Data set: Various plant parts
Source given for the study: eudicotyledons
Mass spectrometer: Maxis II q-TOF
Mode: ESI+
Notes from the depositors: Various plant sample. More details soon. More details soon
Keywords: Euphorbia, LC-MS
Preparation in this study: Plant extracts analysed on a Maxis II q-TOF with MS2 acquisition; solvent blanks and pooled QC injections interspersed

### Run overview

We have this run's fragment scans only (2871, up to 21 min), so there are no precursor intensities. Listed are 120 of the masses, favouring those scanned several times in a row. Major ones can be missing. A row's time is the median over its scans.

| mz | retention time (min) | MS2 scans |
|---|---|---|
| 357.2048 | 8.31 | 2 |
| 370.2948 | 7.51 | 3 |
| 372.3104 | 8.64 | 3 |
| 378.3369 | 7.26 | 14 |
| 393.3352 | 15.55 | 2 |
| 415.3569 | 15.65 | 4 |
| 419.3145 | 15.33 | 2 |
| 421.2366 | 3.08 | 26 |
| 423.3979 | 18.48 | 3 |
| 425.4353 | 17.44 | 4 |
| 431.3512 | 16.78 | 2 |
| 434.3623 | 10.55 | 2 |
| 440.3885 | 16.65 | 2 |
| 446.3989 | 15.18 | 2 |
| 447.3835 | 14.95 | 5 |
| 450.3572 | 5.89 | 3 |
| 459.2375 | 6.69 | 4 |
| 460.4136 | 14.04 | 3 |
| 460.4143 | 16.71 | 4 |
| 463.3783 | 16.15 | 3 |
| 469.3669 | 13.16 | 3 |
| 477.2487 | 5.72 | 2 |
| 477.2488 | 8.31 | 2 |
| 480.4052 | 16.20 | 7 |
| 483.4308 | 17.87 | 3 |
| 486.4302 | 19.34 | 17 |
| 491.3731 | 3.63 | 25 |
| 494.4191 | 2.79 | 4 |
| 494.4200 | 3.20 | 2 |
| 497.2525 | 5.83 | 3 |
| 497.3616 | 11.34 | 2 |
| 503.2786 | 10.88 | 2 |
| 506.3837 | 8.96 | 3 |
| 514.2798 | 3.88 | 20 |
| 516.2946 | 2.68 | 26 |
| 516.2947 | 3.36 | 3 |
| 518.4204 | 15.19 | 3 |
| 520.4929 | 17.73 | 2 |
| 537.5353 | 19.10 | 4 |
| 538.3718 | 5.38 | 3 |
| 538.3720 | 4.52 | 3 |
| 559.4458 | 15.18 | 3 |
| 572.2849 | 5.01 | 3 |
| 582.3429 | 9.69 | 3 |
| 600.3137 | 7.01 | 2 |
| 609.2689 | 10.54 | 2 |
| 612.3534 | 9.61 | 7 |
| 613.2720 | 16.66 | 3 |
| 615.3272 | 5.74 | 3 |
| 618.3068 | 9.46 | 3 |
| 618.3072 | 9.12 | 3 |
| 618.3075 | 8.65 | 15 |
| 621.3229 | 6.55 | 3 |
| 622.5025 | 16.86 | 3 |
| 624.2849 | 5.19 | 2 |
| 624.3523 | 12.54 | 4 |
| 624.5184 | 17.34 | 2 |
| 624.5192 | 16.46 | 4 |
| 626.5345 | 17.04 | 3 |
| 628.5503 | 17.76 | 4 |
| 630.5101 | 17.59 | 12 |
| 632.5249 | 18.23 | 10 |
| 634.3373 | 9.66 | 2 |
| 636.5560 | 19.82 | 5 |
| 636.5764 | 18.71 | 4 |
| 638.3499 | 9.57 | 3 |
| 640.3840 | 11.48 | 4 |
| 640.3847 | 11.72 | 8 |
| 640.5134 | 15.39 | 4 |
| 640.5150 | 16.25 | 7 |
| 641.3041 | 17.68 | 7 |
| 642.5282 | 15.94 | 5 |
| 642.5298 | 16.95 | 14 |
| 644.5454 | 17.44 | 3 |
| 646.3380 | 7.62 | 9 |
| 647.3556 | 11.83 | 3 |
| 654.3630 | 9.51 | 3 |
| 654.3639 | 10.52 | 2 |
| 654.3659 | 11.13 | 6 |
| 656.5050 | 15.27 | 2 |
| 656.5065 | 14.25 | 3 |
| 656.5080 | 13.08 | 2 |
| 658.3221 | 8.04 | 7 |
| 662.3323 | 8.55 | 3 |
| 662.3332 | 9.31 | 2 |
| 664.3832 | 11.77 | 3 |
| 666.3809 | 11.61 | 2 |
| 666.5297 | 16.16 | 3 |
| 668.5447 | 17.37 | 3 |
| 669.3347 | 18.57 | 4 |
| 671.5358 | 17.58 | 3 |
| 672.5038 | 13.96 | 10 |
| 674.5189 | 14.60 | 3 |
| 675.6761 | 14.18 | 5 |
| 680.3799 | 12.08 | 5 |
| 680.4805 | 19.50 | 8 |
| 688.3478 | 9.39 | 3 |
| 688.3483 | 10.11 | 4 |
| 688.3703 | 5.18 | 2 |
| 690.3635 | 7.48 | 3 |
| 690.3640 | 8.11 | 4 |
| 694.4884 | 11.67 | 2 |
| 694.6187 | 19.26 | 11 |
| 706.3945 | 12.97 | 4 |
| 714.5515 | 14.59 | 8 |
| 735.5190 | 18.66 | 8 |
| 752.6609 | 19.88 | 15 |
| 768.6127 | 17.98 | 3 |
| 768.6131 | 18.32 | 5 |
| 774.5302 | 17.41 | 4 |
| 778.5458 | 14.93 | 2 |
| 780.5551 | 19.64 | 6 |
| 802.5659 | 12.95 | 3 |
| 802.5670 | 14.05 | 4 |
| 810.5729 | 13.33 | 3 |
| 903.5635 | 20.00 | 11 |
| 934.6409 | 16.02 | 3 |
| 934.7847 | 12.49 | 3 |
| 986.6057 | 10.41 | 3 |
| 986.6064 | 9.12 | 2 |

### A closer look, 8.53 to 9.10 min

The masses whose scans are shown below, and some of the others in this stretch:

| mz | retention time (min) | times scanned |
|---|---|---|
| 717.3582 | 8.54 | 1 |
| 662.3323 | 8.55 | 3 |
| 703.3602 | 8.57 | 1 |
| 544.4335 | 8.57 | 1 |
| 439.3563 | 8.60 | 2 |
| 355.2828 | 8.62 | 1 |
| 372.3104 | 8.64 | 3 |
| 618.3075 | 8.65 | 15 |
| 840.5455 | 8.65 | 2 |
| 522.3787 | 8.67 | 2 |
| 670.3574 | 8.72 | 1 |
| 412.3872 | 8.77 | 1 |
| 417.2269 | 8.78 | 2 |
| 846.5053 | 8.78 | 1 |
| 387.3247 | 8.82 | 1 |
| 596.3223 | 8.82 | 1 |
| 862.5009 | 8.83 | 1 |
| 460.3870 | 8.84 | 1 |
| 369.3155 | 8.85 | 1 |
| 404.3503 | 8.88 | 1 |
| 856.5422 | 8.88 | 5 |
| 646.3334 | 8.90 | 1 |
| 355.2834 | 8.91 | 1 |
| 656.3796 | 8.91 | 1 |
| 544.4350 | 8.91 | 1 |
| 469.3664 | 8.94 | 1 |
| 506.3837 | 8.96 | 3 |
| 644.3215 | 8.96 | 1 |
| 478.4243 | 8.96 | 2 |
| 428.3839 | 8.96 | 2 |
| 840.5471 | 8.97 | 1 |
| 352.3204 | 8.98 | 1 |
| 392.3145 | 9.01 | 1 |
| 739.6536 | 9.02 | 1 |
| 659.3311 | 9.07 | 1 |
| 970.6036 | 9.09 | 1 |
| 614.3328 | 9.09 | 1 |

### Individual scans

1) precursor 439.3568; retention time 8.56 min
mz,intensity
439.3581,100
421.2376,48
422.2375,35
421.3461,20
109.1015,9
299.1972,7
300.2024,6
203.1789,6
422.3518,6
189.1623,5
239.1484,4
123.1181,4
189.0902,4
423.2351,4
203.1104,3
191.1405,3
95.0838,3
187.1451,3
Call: Ion formula C30H47O2+; adduct and structure open.

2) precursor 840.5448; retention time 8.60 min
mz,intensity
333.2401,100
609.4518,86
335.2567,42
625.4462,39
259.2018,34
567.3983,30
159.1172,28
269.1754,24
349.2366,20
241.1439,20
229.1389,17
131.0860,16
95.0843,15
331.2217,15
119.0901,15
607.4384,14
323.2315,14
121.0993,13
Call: Small ions: 159.1172 C12H15+, 131.0860 C10H11+.

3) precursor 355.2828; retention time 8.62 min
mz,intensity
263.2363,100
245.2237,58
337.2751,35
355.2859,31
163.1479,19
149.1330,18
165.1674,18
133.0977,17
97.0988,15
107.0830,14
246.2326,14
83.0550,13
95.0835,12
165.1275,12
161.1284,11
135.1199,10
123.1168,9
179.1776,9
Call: Small ions: 165.1275 C11H17O+, 163.1479 C12H19+, 123.1168 C9H15+.

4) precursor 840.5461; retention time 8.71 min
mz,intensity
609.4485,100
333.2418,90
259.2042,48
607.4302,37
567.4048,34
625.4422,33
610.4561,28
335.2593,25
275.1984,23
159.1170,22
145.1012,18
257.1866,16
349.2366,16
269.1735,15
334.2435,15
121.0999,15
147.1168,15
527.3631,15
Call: Small ions: 159.1170 C12H15+, 147.1168 C11H15+, 145.1012 C11H13+.

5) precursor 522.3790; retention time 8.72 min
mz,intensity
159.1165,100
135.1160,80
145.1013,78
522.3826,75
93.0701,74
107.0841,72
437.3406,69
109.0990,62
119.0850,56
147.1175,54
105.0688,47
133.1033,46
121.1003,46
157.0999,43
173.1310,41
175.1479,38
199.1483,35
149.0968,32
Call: Small ions: 159.1165 C12H15+, 157.0999 C12H13+, 145.1013 C11H13+, 135.1160 C10H15+, 119.0850 C9H11+, 105.0688 C8H9+, 93.0701 C7H9+.

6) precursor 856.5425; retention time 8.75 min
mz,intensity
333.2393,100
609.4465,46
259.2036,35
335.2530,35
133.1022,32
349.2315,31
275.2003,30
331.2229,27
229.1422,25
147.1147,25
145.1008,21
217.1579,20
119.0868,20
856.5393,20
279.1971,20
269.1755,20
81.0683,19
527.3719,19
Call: Small ions: 145.1008 C11H13+.

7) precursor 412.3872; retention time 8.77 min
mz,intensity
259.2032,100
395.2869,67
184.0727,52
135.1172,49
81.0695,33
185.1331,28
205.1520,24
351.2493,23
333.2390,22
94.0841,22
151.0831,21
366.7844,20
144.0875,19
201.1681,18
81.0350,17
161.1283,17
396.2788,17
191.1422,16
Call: Small ions: 135.1172 C10H15+, 81.0695 C6H9+.

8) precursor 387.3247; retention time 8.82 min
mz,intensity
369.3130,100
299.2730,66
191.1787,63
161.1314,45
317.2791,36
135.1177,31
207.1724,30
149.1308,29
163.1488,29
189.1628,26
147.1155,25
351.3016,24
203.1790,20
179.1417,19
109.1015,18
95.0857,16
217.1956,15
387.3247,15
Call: Ion formula C26H43O2+; adduct and structure open.
Peak formulas, by exact mass: 95.0857 = C7H11+; 109.1015 = C8H13+; 147.1155 = C11H15+; 161.1314 = C12H17+; 179.1417 = C12H19O+; 189.1628 = C14H21+ loss of C12H22O2; 191.1787 = C14H23+ loss of C12H20O2; 203.1790 = C15H23+ loss of C11H20O2; 207.1724 = C14H23O+ loss of C12H20O; 217.1956 = C16H25+ loss of C10H18O2; 299.2730 = C22H35+ loss of C4H8O2; 351.3016 = C26H39+ loss of 2 H2O; 369.3130 = C26H41O+ loss of H2O; 387.3247 = C26H43O2+ (precursor)

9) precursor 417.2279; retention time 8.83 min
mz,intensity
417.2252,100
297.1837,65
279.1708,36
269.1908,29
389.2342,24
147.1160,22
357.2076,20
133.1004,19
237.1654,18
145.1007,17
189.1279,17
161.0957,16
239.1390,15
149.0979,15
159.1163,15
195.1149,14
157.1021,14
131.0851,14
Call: Ion formula C24H33O6+; adduct and structure open.

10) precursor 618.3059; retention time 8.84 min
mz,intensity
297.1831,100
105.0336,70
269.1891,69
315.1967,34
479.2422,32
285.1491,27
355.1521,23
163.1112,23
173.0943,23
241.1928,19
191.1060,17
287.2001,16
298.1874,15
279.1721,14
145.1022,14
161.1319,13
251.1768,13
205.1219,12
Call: Ion formula C36H44NO8+; adduct and structure open.
Peak formulas, by exact mass: 105.0336 = C7H5O+; 161.1319 = C12H17+; 163.1112 = C11H15O+; 191.1060 = C12H15O2+; 205.1219 = C13H17O2+; 241.1928 = C18H25+; 269.1891 = C19H25O+; 279.1721 = C20H23O+; 285.1491 = C18H21O3+; 287.2001 = C19H27O2+; 297.1831 = C20H25O2+; 315.1967 = C23H25N+•; 355.1521 = C21H23O5+; 479.2422 = C29H35O6+ loss of C7H9NO2

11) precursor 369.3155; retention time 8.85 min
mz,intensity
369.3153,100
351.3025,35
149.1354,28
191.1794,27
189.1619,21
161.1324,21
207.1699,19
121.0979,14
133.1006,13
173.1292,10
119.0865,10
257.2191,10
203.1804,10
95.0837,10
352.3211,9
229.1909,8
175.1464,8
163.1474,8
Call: Best ion formula, uncertain: C26H41O+. Another ion of the same compound would help confirm this.

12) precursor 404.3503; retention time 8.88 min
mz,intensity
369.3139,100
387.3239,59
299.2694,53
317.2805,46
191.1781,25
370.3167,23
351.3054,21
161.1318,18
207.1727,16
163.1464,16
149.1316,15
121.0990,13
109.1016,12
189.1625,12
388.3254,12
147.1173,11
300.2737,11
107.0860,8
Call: C26H46NO2+; most likely C26H42O2 as [M+NH4]+. No structure assigned.
Ranked candidates for C26H42O2 [M+NH4]+: 0.05 CC(=O)C1(C)CCC2(C)C(CCC3C4(C)CCC(=O)C(C)(C)C4CCC32C)C1; 0.05 CCCC(=O)C1CCC2(C)C1CCC1C3(C)CCC(=O)C(C)(C)C3CCC12C (in silico); 0.04 CCC(=O)CCC(C)C1CCC2C3CC=C4CC(O)CCC4(C)C3CCC12C; 0.03 CC1(C)C(=O)CCC2(C)C1CCC1(C)C2CCC2C3CCCC3(O)CCC21C; 0.03 CC(=O)CCC(C)C1CCC2C3C(C)CC4CC(=O)CCC4(C)C3CCC12C; 0.80 other
Peak formulas, by exact mass: 107.0860 = C8H11+; 109.1016 = C8H13+; 147.1173 = C11H15+; 149.1316 = C11H17+; 161.1318 = C12H17+; 189.1625 = C14H21+; 191.1781 = C14H23+; 207.1727 = C14H23O+ loss of C12H23NO; 351.3054 = C26H39+ loss of 2 H2O + NH3; 369.3139 = C26H41O+ loss of H2O + NH3; 387.3239 = C26H43O2+ loss of NH3

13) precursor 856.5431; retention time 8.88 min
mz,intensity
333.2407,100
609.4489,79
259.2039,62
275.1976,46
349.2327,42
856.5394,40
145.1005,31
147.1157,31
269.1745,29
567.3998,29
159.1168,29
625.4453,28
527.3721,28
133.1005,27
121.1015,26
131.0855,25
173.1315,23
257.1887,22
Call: Small ions: 173.1315 C13H17+, 159.1168 C12H15+, 147.1157 C11H15+, 145.1005 C11H13+, 131.0855 C10H11+.

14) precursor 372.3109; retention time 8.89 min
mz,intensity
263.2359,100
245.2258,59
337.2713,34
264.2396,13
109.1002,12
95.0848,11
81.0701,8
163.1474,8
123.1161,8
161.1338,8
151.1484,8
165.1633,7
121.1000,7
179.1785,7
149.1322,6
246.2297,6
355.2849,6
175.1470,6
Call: C21H42NO4+; most likely C21H38O4 as [M+NH4]+. No structure assigned.
Peak formulas, by exact mass: 81.0701 = C6H9+; 95.0848 = C7H11+; 109.1002 = C8H13+; 123.1161 = C9H15+; 149.1322 = C11H17+; 151.1484 = C11H19+; 163.1474 = C12H19+; 165.1633 = C12H21+; 175.1470 = C13H19+; 179.1785 = C13H23+ loss of C8H19NO4; 245.2258 = C18H29+; 263.2359 = C18H31O+; 337.2713 = C21H37O3+ loss of H2O + NH3; 355.2849 = C21H39O4+ loss of NH3

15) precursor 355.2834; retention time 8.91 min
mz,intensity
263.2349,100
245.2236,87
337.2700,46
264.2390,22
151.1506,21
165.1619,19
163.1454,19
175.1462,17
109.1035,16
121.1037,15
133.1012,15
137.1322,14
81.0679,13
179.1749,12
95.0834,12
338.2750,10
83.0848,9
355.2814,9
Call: Ion formula C21H39O4+; adduct and structure open. Another ion of the same compound would help confirm this. Some main peaks are unassigned, so the spectrum may be mixed.

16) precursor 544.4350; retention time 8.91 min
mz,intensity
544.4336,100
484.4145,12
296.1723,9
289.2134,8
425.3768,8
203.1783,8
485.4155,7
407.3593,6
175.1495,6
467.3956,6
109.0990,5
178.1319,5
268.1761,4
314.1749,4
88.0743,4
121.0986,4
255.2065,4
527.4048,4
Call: Losses from the precursor: C2H4O2 to 484.4145. Small ions: 88.0743 C4H10NO+.

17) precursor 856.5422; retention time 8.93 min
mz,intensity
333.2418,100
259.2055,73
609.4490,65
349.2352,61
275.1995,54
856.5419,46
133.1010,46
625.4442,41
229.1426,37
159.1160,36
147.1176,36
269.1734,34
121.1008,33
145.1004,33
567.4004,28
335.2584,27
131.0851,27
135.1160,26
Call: Small ions: 159.1160 C12H15+, 145.1004 C11H13+, 135.1160 C10H15+, 131.0851 C10H11+.

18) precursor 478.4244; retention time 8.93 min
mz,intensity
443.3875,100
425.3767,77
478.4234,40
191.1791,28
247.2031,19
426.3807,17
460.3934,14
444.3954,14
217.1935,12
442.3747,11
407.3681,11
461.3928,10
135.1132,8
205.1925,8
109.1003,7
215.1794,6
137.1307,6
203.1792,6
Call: Tentatively Cabraleadiol, CC(C)(O)C1CCC(C)(C2CCC3(C)C2CCC2C4(C)CCC(O)C(C)(C)C4CCC23C)O1 or a related isomer (C30H52O3, [M+NH4]+).
Ranked candidates for C30H52O3 [M+NH4]+: 0.18 Cabraleadiol, CC(C)(O)C1CCC(C)(C2CCC3(C)C2CCC2C4(C)CCC(O)C(C)(C)C4CCC23C)O1; 0.04 C=C(CCC(O)C(C)(C)O)C1CCC2(C)C1CCC1C3(C)CCC(O)C(C)(C)C3CCC12C; 0.03 Protopanaxadiol, CC(C)=CCCC(C)(O)C1CCC2(C)C1C(O)CC1C3(C)CCC(O)C(C)(C)C3CCC12C; 0.75 other
Peak formulas, by exact mass: 109.1003 = C8H13+; 191.1791 = C14H23+; 203.1792 = C15H23+; 215.1794 = C16H23+; 217.1935 = C16H25+; 407.3681 = C30H47+; 425.3767 = C30H49O+ loss of 2 H2O + NH3; 443.3875 = C30H51O2+ loss of H2O + NH3; 444.3954 = C30H52O2+•; 478.4234 = C30H56NO3+ (precursor)

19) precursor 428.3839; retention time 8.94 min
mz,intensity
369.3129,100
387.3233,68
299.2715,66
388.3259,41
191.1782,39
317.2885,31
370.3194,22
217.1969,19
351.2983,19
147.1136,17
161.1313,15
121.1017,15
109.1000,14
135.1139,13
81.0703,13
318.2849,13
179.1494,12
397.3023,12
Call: Small ions: 161.1313 C12H17+, 81.0703 C6H9+.

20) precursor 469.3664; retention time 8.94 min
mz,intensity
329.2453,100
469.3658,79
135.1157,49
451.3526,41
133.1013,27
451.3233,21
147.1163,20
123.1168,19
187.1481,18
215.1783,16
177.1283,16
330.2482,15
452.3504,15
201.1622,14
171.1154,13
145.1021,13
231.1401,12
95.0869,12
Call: Ion formula C31H49O3+; adduct and structure open.
Peak formulas, by exact mass: 123.1168 = C9H15+; 135.1157 = C10H15+; 147.1163 = C11H15+; 171.1154 = C13H15+; 187.1481 = C14H19+; 201.1622 = C15H21+; 215.1783 = C16H23+; 329.2453 = C22H33O2+ loss of C9H16O; 451.3526 = C31H47O2+ loss of H2O; 469.3658 = C31H49O3+ (precursor)

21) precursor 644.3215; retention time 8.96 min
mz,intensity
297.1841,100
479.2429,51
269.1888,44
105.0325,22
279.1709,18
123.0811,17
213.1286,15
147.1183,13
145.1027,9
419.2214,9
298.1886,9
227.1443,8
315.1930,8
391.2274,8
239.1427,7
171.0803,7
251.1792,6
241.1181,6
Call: C38H46NO8+; most likely C38H42O8 as [M+NH4]+. No structure assigned.
Peak formulas, by exact mass: 105.0325 = C7H5O+; 171.0803 = C12H11O+; 239.1427 = C17H19O+; 251.1792 = C19H23+; 269.1888 = C19H25O+; 297.1841 = C20H25O2+; 315.1930 = C20H27O3+; 419.2214 = C27H31O4+; 479.2429 = C29H35O6+ loss of C9H11NO2

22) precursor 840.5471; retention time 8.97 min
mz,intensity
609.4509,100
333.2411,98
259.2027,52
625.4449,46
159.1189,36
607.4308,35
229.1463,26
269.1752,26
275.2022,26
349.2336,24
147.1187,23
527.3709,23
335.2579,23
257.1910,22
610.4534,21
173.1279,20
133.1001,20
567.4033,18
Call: Unknown.

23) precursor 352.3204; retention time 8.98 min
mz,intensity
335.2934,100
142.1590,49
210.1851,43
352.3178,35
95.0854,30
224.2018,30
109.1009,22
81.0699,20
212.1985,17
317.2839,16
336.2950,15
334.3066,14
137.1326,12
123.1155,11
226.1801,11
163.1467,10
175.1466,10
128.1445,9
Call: Ion formula C22H42NO2+; adduct and structure open.
Peak formulas, by exact mass: 81.0699 = C6H9+; 95.0854 = C7H11+; 109.1009 = C8H13+; 123.1155 = C9H15+; 137.1326 = C10H17+; 142.1590 = C9H20N+; 163.1467 = C12H19+ loss of C10H23NO2; 175.1466 = C13H19+; 210.1851 = C13H24NO+ loss of C9H18O; 226.1801 = C13H24NO2+ loss of C9H18; 317.2839 = C22H37O+ loss of H2O + NH3; 335.2934 = C22H39O2+ loss of NH3; 352.3178 = C22H42NO2+ (precursor)

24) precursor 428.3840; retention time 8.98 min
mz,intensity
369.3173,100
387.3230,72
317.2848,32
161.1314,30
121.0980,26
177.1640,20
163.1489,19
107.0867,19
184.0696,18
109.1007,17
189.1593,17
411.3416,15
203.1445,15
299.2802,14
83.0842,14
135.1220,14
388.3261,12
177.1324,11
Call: Small ions: 161.1314 C12H17+, 109.1007 C8H13+, 83.0842 C6H11+.

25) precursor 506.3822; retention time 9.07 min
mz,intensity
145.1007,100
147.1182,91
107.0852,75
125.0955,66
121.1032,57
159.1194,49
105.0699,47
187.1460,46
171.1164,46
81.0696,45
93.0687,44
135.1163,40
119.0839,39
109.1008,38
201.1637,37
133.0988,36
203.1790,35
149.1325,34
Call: Ion formula C30H52NO5+; adduct and structure open.
Peak formulas, by exact mass: 81.0696 = C6H9+; 93.0687 = C7H9+; 105.0699 = C8H9+; 107.0852 = C8H11+; 109.1008 = C8H13+; 125.0955 = C8H13O+; 135.1163 = C10H15+; 145.1007 = C11H13+; 149.1325 = C11H17+; 171.1164 = C13H15+; 201.1637 = C15H21+; 203.1790 = C15H23+

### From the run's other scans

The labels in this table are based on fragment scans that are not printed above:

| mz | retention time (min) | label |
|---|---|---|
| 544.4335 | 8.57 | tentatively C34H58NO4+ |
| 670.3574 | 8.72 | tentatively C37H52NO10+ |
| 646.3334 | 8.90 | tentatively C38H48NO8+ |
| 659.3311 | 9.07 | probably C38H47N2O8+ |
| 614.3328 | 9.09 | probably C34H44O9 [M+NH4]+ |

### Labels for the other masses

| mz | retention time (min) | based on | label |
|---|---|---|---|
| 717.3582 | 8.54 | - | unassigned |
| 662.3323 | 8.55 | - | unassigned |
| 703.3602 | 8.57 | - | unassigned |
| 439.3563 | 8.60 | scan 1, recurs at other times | probably C30H47O2+ (perhaps background, or a peak's tail) |
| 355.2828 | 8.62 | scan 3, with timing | probably [M+H]+ of the molecule that gives 372.3104 (C21H38O4) |
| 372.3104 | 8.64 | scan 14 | probably C21H38O4 [M+NH4]+ |
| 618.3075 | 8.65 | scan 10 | C36H44NO8+ |
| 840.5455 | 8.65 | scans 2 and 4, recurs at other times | unassigned (perhaps background, or a peak's tail) |
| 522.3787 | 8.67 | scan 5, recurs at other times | unassigned (perhaps background, or a peak's tail) |
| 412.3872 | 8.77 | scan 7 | unassigned |
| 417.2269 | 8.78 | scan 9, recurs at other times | probably C24H33O6+ (perhaps background, or a peak's tail) |
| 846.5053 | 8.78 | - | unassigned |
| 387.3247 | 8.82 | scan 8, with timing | probably [M+H]+ of the molecule that gives 404.3503 (C26H42O2) |
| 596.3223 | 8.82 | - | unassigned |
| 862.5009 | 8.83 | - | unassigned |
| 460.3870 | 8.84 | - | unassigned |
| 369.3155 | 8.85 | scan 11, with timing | probably [M+H-H2O]+ of the molecule that gives 404.3503 (C26H42O2) |
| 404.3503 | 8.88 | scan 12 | probably C26H42O2 [M+NH4]+ |
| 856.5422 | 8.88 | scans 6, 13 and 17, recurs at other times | unassigned (perhaps background, or a peak's tail) |
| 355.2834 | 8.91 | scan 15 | probably C21H39O4+ (the spectrum may be mixed) |
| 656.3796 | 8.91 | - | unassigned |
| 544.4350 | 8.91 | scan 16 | unassigned |
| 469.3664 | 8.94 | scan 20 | C31H49O3+ |
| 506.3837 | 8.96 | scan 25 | C30H52NO5+ |
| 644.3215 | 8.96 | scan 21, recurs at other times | probably C38H42O8 [M+NH4]+ (perhaps background, or a peak's tail) |
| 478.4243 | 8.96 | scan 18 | tentatively Cabraleadiol or an isomer, C30H52O3 [M+NH4]+ |
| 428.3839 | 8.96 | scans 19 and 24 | unassigned |
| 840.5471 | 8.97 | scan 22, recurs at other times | unassigned (perhaps background, or a peak's tail) |
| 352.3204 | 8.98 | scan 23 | C22H42NO2+ |
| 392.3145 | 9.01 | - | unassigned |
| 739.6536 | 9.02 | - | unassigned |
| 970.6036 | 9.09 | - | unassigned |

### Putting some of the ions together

- At 8.64 min, 2 masses probably come from one molecule, C21H38O4: 372.3104 [M+NH4]+ and 355.2828 [M+H]+.
- At 8.88 min, 3 masses probably come from one molecule, C26H42O2: 404.3503 [M+NH4]+, 387.3247 [M+H]+ and 369.3155 [M+H-H2O]+.